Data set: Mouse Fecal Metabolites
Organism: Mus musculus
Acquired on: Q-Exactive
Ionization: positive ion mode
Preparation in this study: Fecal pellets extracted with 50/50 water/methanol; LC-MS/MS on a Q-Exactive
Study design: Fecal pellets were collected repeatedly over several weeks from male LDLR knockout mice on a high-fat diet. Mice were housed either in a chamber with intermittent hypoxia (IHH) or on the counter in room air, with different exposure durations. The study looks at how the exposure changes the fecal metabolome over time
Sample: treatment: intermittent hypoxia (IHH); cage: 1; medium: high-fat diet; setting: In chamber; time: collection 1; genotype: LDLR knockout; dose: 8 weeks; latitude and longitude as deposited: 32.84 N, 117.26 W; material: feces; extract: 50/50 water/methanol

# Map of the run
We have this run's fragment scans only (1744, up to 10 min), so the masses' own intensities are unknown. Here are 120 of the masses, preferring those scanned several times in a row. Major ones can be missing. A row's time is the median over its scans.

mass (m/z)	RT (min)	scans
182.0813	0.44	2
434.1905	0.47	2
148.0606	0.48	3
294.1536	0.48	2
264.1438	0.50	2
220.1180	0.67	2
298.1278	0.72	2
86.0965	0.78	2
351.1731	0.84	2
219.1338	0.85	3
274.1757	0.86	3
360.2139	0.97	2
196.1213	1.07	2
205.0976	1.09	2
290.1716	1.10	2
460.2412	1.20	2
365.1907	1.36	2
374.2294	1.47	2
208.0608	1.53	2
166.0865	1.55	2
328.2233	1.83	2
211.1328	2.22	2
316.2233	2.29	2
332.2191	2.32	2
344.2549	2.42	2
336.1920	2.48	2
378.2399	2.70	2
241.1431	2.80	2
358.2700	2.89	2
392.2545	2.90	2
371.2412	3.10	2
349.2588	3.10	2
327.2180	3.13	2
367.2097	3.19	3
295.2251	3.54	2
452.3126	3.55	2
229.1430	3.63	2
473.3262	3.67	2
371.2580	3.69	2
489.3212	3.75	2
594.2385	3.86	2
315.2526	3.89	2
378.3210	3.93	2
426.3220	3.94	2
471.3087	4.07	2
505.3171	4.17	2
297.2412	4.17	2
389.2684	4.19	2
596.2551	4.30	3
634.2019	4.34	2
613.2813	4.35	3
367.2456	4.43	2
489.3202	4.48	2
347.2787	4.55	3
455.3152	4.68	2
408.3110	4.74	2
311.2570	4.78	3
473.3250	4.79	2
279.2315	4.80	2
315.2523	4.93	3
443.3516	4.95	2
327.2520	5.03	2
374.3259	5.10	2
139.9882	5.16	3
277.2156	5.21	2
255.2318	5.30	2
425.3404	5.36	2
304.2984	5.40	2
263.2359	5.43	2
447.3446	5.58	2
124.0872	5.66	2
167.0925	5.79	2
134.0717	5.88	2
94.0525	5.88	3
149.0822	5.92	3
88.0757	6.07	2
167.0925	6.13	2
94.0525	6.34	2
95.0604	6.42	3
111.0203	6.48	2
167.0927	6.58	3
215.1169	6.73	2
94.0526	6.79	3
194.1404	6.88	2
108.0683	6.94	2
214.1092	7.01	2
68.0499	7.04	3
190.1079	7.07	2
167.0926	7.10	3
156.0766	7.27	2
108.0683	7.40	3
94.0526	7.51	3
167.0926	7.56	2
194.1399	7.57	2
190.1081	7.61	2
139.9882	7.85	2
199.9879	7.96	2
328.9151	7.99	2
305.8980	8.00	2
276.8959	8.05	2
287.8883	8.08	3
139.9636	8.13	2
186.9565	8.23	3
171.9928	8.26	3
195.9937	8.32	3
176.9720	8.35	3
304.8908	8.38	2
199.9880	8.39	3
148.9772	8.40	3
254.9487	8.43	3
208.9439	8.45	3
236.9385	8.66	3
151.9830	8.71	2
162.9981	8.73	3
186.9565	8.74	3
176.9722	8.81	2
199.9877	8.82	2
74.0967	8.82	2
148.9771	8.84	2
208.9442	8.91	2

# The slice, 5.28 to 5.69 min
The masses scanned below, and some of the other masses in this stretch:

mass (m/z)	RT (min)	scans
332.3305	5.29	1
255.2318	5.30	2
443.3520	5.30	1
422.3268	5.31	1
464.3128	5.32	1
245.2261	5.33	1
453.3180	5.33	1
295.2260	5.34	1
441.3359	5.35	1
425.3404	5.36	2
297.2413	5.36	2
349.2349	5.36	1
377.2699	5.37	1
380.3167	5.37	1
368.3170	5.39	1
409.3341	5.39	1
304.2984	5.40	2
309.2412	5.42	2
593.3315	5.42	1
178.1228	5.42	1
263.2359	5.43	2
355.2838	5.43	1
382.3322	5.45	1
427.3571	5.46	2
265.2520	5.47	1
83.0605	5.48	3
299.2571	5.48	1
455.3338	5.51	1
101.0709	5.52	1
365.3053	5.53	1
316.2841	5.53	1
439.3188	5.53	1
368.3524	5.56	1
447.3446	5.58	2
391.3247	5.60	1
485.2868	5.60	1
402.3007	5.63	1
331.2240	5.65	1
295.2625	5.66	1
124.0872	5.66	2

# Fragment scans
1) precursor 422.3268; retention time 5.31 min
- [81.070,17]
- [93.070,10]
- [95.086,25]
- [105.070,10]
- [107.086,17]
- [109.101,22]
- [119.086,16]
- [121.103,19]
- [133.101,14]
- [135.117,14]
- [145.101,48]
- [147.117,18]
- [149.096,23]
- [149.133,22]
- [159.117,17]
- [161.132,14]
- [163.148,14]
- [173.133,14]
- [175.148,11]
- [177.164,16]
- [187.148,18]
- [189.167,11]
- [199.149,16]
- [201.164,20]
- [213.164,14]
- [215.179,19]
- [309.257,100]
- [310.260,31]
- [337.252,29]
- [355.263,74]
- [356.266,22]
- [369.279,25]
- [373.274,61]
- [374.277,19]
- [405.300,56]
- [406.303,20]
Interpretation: Likely methyl (3alpha)-3-hydroxy-12-oxocholan-24-oate, COC(=O)CCC(C)C1CCC2C3CCC4CC(O)CCC4(C)C3CC(=O)C12C or a close isomer (C25H40O4, [M+NH4]+). Likely class: Steroids and steroid derivatives.
Candidates for C25H40O4 [M+NH4]+, with the chance of each: methyl (3alpha)-3-hydroxy-12-oxocholan-24-oate, COC(=O)CCC(C)C1CCC2C3CCC4CC(O)CCC4(C)C3CC(=O)C12C: 35% | COC1CCC2(C)C(CCC3C2CC(=O)C2(C)C(C(C)CCC(=O)O)CCC32)C1: 9% | COC(=O)CCC(C)C1CCC2C3CCC4CCCCC4(C)C3C(O)C(=O)C12C: 3% | none of these: 53%
Peaks: 405.300 C25H41O4+ (NH3 lost) | 373.274 C24H37O3+ | 369.279 C25H37O2+ (2 H2O + NH3 lost) | 355.263 C24H35O2+ | 337.252 C24H33O+ | 309.257 C23H33+ | 215.179 C16H23+ | 213.164 C16H21+ | 201.164 C15H21+ | 199.149 C15H19+ | 187.148 C14H19+ | 177.164 C13H21+ | 175.148 C13H19+ | 173.133 C13H17+ | 163.148 C12H19+ | 161.132 C12H17+ | 159.117 C12H15+ | 149.133 C11H17+ | 149.096 C10H13O+ | 147.117 C11H15+ | 145.101 C11H13+ | 135.117 C10H15+ | 133.101 C10H13+ | 121.103 C9H13+ | 119.086 C9H11+ | 109.101 C8H13+ | 107.086 C8H11+ | 105.070 C8H9+ | 95.086 C7H11+ | 93.070 C7H9+ | 81.070 C6H9+

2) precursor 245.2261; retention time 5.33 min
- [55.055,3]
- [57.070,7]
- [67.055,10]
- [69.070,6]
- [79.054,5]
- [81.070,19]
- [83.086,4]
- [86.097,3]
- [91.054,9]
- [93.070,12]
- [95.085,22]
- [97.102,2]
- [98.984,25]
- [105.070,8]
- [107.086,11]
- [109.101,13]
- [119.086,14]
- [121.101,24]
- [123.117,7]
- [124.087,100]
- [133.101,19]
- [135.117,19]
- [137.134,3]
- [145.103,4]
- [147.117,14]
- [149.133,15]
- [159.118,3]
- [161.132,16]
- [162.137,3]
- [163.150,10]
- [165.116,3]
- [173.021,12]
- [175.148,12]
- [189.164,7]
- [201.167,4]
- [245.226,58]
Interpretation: The ion is C18H29+.
Candidates for C18H30O [M+H-H2O]+, with the chance of each: octadeca-7,9,12,15-tetraen-6-ol, CCC=CCC=CCC=CC=CC(O)CCCCC: 5% | none of these: 95%
Peaks: 245.226 C18H29+ precursor | 189.164 C14H21+ (C4H8 lost) | 175.148 C13H19+ (C5H10 lost) | 161.132 C12H17+ (C6H12 lost) | 149.133 C11H17+ (C7H12 lost) | 147.117 C11H15+ (C7H14 lost) | 135.117 C10H15+ | 133.101 C10H13+ | 123.117 C9H15+ | 121.101 C9H13+ | 119.086 C9H11+ | 109.101 C8H13+ | 107.086 C8H11+ | 105.070 C8H9+ | 95.085 C7H11+ | 93.070 C7H9+ | 91.054 C7H7+ | 83.086 C6H11+ | 81.070 C6H9+ | 79.054 C6H7+ | 69.070 C5H9+ | 67.055 C5H7+ | 57.070 C4H9+

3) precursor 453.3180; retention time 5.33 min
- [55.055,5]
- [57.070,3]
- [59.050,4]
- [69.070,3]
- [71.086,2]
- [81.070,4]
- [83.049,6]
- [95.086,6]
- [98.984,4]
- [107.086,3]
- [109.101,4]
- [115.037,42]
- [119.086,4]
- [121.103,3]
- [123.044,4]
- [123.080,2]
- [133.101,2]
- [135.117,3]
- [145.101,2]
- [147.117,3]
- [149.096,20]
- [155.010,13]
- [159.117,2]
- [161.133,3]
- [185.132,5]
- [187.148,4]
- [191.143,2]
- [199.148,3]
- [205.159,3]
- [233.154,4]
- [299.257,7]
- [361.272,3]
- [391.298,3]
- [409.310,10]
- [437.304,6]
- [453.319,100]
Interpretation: Ion formula probably C24H46NaO6+. This scan alone may not settle the call.
Peaks: 453.319 C24H46NaO6+ precursor | 299.257 C18H35O3+ | 233.154 C15H21O2+ | 205.159 C14H21O+ | 199.148 C15H19+ | 191.143 C13H19O+ | 187.148 C14H19+ | 185.132 C14H17+ | 161.133 C12H17+ | 159.117 C12H15+ | 149.096 C10H13O+ | 147.117 C11H15+ | 145.101 C11H13+ | 135.117 C10H15+ | 133.101 C10H13+ | 123.080 C8H11O+ | 123.044 C7H7O2+ | 121.103 C9H13+ | 119.086 C9H11+ | 115.037 C3H8NaO3+ | 109.101 C8H13+ | 107.086 C8H11+ | 95.086 C7H11+ | 83.049 C5H7O+ | 81.070 C6H9+ | 71.086 C5H11+ | 69.070 C5H9+ | 59.050 C3H7O+ | 57.070 C4H9+ | 55.055 C4H7+

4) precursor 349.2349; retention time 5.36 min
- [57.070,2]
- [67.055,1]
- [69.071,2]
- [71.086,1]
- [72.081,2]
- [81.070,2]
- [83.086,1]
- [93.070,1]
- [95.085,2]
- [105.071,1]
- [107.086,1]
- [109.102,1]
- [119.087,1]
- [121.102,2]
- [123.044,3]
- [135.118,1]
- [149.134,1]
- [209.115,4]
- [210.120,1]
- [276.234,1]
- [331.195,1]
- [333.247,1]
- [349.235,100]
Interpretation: Ion formula probably C19H34NaO4+. This scan alone may not settle the call.
Peaks: 349.235 C19H34NaO4+ precursor | 209.115 C10H18NaO3+ | 149.134 C11H17+ | 135.118 C10H15+ | 123.044 C7H7O2+ | 121.102 C9H13+ | 119.087 C9H11+ | 109.102 C8H13+ | 107.086 C8H11+ | 105.071 C8H9+ | 95.085 C7H11+ | 93.070 C7H9+ | 83.086 C6H11+ | 81.070 C6H9+ | 71.086 C5H11+ | 69.071 C5H9+ | 67.055 C5H7+ | 57.070 C4H9+

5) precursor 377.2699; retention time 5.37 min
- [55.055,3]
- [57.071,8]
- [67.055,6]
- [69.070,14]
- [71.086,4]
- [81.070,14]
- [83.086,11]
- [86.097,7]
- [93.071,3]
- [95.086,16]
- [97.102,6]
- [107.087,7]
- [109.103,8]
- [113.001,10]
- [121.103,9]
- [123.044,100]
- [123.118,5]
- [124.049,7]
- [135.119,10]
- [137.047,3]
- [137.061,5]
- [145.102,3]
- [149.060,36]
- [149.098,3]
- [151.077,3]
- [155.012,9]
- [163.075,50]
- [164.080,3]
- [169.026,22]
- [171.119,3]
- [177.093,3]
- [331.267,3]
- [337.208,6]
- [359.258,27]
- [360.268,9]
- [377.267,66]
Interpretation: Ion formula probably C23H37O4+. Another ion of the same compound would help confirm this.
Peaks: 377.267 C23H37O4+ precursor | 359.258 C23H35O3+ (H2O lost) | 163.075 C10H11O2+ | 149.060 C9H9O2+ | 137.061 C8H9O2+ | 123.118 C9H15+ | 123.044 C7H7O2+ | 121.103 C9H13+ | 109.103 C8H13+ | 107.087 C8H11+ | 97.102 C7H13+ | 95.086 C7H11+ | 83.086 C6H11+ | 81.070 C6H9+ | 69.070 C5H9+ | 67.055 C5H7+ | 57.071 C4H9+

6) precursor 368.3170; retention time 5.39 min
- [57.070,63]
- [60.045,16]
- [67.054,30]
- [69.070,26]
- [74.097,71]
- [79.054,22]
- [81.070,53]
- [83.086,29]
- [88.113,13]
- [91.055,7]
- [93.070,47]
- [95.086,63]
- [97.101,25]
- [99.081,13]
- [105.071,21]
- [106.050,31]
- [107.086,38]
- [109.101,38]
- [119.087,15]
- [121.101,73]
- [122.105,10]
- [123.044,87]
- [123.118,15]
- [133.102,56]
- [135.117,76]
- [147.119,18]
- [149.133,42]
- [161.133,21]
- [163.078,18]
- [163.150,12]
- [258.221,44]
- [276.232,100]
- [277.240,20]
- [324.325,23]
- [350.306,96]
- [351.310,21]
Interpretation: Mass differences fit H2O to 350.306. Low-mass fragments fit 163.150 C12H19+, 161.133 C12H17+, 149.133 C11H17+, 135.117 C10H15+, 133.102 C10H13+, 123.118 C9H15+, 121.101 C9H13+, 109.101 C8H13+, 107.086 C8H11+, 106.050 C3H8NO3+, 97.101 C7H13+, 95.086 C7H11+, 93.070 C7H9+, 91.055 C7H7+, 88.113 C5H14N+, 83.086 C6H11+, 81.070 C6H9+, 79.054 C6H7+, 74.097 C4H12N+, 69.070 C5H9+, 67.054 C5H7+, 60.045 C2H6NO+, 57.070 C4H9+.

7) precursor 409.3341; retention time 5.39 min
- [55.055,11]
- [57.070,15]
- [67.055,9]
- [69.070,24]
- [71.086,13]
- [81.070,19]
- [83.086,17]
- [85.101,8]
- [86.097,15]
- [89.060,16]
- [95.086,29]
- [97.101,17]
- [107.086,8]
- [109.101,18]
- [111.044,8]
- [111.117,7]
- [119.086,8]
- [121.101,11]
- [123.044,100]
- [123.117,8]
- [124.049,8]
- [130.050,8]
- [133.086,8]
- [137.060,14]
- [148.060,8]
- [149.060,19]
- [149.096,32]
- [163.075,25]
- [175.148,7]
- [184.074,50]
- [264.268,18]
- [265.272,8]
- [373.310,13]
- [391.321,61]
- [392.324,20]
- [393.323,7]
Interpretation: Low-mass fragments fit 130.050 C5H8NO3+, 123.117 C9H15+, 121.101 C9H13+, 119.086 C9H11+, 111.117 C8H15+, 109.101 C8H13+, 107.086 C8H11+, 97.101 C7H13+, 95.086 C7H11+, 89.060 C4H9O2+, 86.097 C5H12N+, 85.101 C6H13+, 83.086 C6H11+, 81.070 C6H9+, 71.086 C5H11+, 69.070 C5H9+, 67.055 C5H7+, 57.070 C4H9+, 55.055 C4H7+. Commonly read as 89.060 (polyethylene glycol unit), though other structures fit.

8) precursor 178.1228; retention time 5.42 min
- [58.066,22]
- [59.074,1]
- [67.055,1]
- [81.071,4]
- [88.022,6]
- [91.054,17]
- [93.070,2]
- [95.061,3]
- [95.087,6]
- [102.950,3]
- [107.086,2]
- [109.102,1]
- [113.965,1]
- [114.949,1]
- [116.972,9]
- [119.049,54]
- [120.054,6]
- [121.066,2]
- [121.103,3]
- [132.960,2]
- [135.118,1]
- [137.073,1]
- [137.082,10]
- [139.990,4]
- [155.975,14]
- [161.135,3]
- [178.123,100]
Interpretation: Likely formula C11H16NO ([M]+, ion C11H16NO+).
Candidates for C11H16NO [M]+, with the chance of each: (2-formylphenyl)methyl-trimethylazanium, C[N+](C)(C)Cc1ccccc1C=O: 35% | trimethyl(phenacyl)azanium, C[N+](C)(C)CC(=O)c1ccccc1: 14% | (3-formylphenyl)methyl-trimethylazanium, C[N+](C)(C)Cc1cccc(C=O)c1: 12% | (4-formylphenyl)methyl-trimethylazanium, C[N+](C)(C)Cc1ccc(C=O)cc1: 10% | none of these: 29%
Peaks: 178.123 C11H16NO+ precursor | 121.066 C8H9O+ (C3H7N lost) | 119.049 C8H7O+ (C3H9N lost) | 95.087 C7H11+ (C4H5NO lost) | 91.054 C7H7+ (C4H9NO lost) | 81.071 C6H9+ (C5H7NO lost) | 58.066 C3H8N+

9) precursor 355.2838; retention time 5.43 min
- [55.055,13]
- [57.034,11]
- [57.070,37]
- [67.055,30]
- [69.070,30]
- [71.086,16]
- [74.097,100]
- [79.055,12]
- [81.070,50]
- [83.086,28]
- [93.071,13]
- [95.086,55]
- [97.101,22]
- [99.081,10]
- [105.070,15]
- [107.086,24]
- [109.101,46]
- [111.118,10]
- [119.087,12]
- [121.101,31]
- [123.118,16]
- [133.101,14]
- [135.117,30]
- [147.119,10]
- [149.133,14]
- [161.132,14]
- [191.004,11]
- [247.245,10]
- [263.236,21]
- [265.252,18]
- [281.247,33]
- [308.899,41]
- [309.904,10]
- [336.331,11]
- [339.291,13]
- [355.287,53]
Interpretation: The ion is C21H39O4+.
Peaks: 355.287 C21H39O4+ precursor | 281.247 C18H33O2+ (C3H6O2 lost) | 265.252 C18H33O+ (C3H6O3 lost) | 263.236 C18H31O+ (C3H8O3 lost) | 161.132 C12H17+ | 149.133 C11H17+ | 135.117 C10H15+ | 133.101 C10H13+ | 123.118 C9H15+ | 121.101 C9H13+ | 119.087 C9H11+ | 111.118 C8H15+ | 109.101 C8H13+ | 107.086 C8H11+ | 105.070 C8H9+ | 99.081 C6H11O+ | 97.101 C7H13+ | 95.086 C7H11+ | 93.071 C7H9+ | 83.086 C6H11+ | 81.070 C6H9+ | 79.055 C6H7+ | 71.086 C5H11+ | 69.070 C5H9+ | 67.055 C5H7+ | 57.070 C4H9+ | 57.034 C3H5O+ | 55.055 C4H7+

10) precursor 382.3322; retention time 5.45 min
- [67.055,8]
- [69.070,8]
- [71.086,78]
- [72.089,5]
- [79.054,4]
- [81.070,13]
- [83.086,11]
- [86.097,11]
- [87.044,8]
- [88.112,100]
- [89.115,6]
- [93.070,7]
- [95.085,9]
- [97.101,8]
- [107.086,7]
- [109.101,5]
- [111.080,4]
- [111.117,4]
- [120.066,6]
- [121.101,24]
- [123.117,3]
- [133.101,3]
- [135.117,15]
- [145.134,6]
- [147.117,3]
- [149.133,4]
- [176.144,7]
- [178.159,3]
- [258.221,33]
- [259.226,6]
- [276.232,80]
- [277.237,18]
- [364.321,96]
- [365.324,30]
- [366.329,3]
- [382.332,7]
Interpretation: Likely formula C23H43NO3 ([M+H]+, ion C23H44NO3+).
Peaks: 382.332 C23H44NO3+ precursor | 364.321 C23H42NO2+ (H2O lost) | 176.144 C12H18N+ | 135.117 C10H15+ | 121.101 C9H13+ | 120.066 C4H10NO3+ | 111.080 C7H11O+ | 109.101 C8H13+ | 107.086 C8H11+ | 97.101 C7H13+ | 95.085 C7H11+ | 93.070 C7H9+ | 88.112 C5H14N+ | 87.044 C4H7O2+ | 86.097 C5H12N+ | 83.086 C6H11+ | 81.070 C6H9+ | 79.054 C6H7+ | 71.086 C5H11+ | 69.070 C5H9+ | 67.055 C5H7+

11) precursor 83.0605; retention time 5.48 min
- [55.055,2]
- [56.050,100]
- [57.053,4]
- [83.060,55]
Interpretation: Likely formula C4H6N2 ([M+H]+, ion C4H7N2+).
Candidates for C4H6N2 [M+H]+, with the chance of each: Fomepizole, Cc1cn[nH]c1: 29% | 4-methylimidazole, Cc1cnc[nH]1: 8% | 1-Methylimidazole, Cn1ccnc1: 8% | 2-Methylimidazole, Cc1ncc[nH]1: 4% | none of these: 51%
Peaks: 83.060 C4H7N2+ precursor | 56.050 C3H6N+ (HCN lost)

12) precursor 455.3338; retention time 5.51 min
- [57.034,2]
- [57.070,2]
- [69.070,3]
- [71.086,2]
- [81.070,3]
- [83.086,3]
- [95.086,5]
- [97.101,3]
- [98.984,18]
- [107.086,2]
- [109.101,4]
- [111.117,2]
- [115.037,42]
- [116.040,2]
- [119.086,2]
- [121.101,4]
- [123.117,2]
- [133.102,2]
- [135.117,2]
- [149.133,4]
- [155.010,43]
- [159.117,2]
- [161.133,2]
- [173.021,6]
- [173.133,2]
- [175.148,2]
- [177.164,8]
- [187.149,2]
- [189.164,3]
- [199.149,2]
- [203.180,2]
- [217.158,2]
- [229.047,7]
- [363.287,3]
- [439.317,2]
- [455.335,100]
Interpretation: Likely formula C24H48O6 ([M+Na]+, ion C24H48NaO6+).
Peaks: 455.335 C24H48NaO6+ precursor | 203.180 C15H23+ | 189.164 C14H21+ | 177.164 C13H21+ | 175.148 C13H19+ | 173.133 C13H17+ | 161.133 C12H17+ | 149.133 C11H17+ | 135.117 C10H15+ | 123.117 C9H15+ | 121.101 C9H13+ | 119.086 C9H11+ | 115.037 C3H8NaO3+ | 109.101 C8H13+ | 107.086 C8H11+ | 97.101 C7H13+ | 95.086 C7H11+ | 83.086 C6H11+ | 81.070 C6H9+ | 69.070 C5H9+ | 57.070 C4H9+ | 57.034 C3H5O+

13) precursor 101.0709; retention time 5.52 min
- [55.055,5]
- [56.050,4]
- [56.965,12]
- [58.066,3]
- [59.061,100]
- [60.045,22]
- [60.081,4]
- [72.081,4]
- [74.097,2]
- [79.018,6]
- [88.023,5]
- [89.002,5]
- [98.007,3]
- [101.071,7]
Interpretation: Likely formula C4H8N2O ([M+H]+, ion C4H9N2O+).
Candidates for C4H8N2O [M+H]+, with the chance of each: N-(1-aminoethenyl)acetamide, C=C(N)NC(C)=O: 19% | N-(methyliminomethyl)acetamide, CN=CNC(C)=O: 7% | none of these: 74%
Peaks: 101.071 C4H9N2O+ precursor | 60.045 C2H6NO+ (C2H3N lost) | 59.061 C2H7N2+ (C2H2O lost)

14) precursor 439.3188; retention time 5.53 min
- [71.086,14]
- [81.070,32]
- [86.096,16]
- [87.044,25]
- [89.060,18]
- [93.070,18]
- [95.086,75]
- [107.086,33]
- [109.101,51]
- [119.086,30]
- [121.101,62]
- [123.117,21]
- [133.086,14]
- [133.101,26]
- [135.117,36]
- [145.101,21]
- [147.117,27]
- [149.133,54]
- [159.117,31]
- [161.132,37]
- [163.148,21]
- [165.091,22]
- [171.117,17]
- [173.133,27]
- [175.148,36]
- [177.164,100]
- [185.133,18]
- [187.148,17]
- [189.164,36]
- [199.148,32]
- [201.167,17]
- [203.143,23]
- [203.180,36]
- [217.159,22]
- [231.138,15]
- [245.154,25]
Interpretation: Low-mass fragments fit 161.132 C12H17+, 149.133 C11H17+, 147.117 C11H15+, 145.101 C11H13+, 135.117 C10H15+, 133.101 C10H13+, 123.117 C9H15+, 121.101 C9H13+, 119.086 C9H11+, 109.101 C8H13+, 107.086 C8H11+, 95.086 C7H11+, 93.070 C7H9+, 89.060 C4H9O2+, 87.044 C4H7O2+, 86.096 C5H12N+, 81.070 C6H9+, 71.086 C5H11+. Commonly read as 89.060 (polyethylene glycol unit), 86.096 (leucine or isoleucine immonium), though other structures fit.

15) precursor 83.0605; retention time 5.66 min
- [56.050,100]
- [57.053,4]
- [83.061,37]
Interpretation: Likely formula C4H6N2 ([M+H]+, ion C4H7N2+).
Candidates for C4H6N2 [M+H]+, with the chance of each: Fomepizole, Cc1cn[nH]c1: 39% | 4-methylimidazole, Cc1cnc[nH]1: 9% | none of these: 52%
Peaks: 83.061 C4H7N2+ precursor | 56.050 C3H6N+ (HCN lost)

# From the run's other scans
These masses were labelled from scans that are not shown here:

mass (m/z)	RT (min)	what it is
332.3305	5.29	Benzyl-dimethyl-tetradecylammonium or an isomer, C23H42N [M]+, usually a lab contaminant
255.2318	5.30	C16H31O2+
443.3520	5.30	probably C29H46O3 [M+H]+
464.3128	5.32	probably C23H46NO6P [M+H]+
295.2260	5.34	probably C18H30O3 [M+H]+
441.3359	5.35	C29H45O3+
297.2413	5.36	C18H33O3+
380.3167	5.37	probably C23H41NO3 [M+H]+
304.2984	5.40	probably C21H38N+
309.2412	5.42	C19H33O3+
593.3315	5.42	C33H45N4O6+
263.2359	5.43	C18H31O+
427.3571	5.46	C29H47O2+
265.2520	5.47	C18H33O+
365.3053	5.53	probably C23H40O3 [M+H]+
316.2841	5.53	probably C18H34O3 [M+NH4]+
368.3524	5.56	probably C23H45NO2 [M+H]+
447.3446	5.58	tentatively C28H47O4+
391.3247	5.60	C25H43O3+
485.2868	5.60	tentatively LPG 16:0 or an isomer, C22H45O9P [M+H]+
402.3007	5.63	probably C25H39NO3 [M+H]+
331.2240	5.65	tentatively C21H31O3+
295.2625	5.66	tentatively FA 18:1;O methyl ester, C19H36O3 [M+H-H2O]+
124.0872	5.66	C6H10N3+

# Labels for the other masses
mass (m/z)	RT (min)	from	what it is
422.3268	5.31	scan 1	likely methyl (3alpha)-3-hydroxy-12-oxocholan-24-oate or an isomer, C25H40O4 [M+NH4]+
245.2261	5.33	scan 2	C18H29+
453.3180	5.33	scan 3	tentatively C24H46NaO6+
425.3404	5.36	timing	probably [M+H-H2O]+ of the molecule that gives 443.3520 (C29H46O3)
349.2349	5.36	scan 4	tentatively C19H34NaO4+
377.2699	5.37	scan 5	tentatively C23H37O4+
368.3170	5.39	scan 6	no label
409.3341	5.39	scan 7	no label
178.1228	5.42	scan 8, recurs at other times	probably C11H16NO [M]+ (perhaps background, or a peak's tail)
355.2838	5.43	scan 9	C21H39O4+
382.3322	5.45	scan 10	probably C23H43NO3 [M+H]+
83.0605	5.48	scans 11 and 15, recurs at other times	probably C4H6N2 [M+H]+ (perhaps background, or a peak's tail)
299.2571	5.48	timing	probably [M+H]+ of the molecule that gives 316.2841 (C18H34O3)
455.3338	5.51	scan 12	probably C24H48O6 [M+Na]+
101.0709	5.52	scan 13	probably C4H8N2O [M+H]+
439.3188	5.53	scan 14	no label

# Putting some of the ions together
- At 5.30 min, 2 masses probably come from one molecule, C29H46O3: 443.3520 [M+H]+ and 425.3404 [M+H-H2O]+.
- At 5.53 min, 2 masses probably come from one molecule, C18H34O3: 316.2841 [M+NH4]+ and 299.2571 [M+H]+.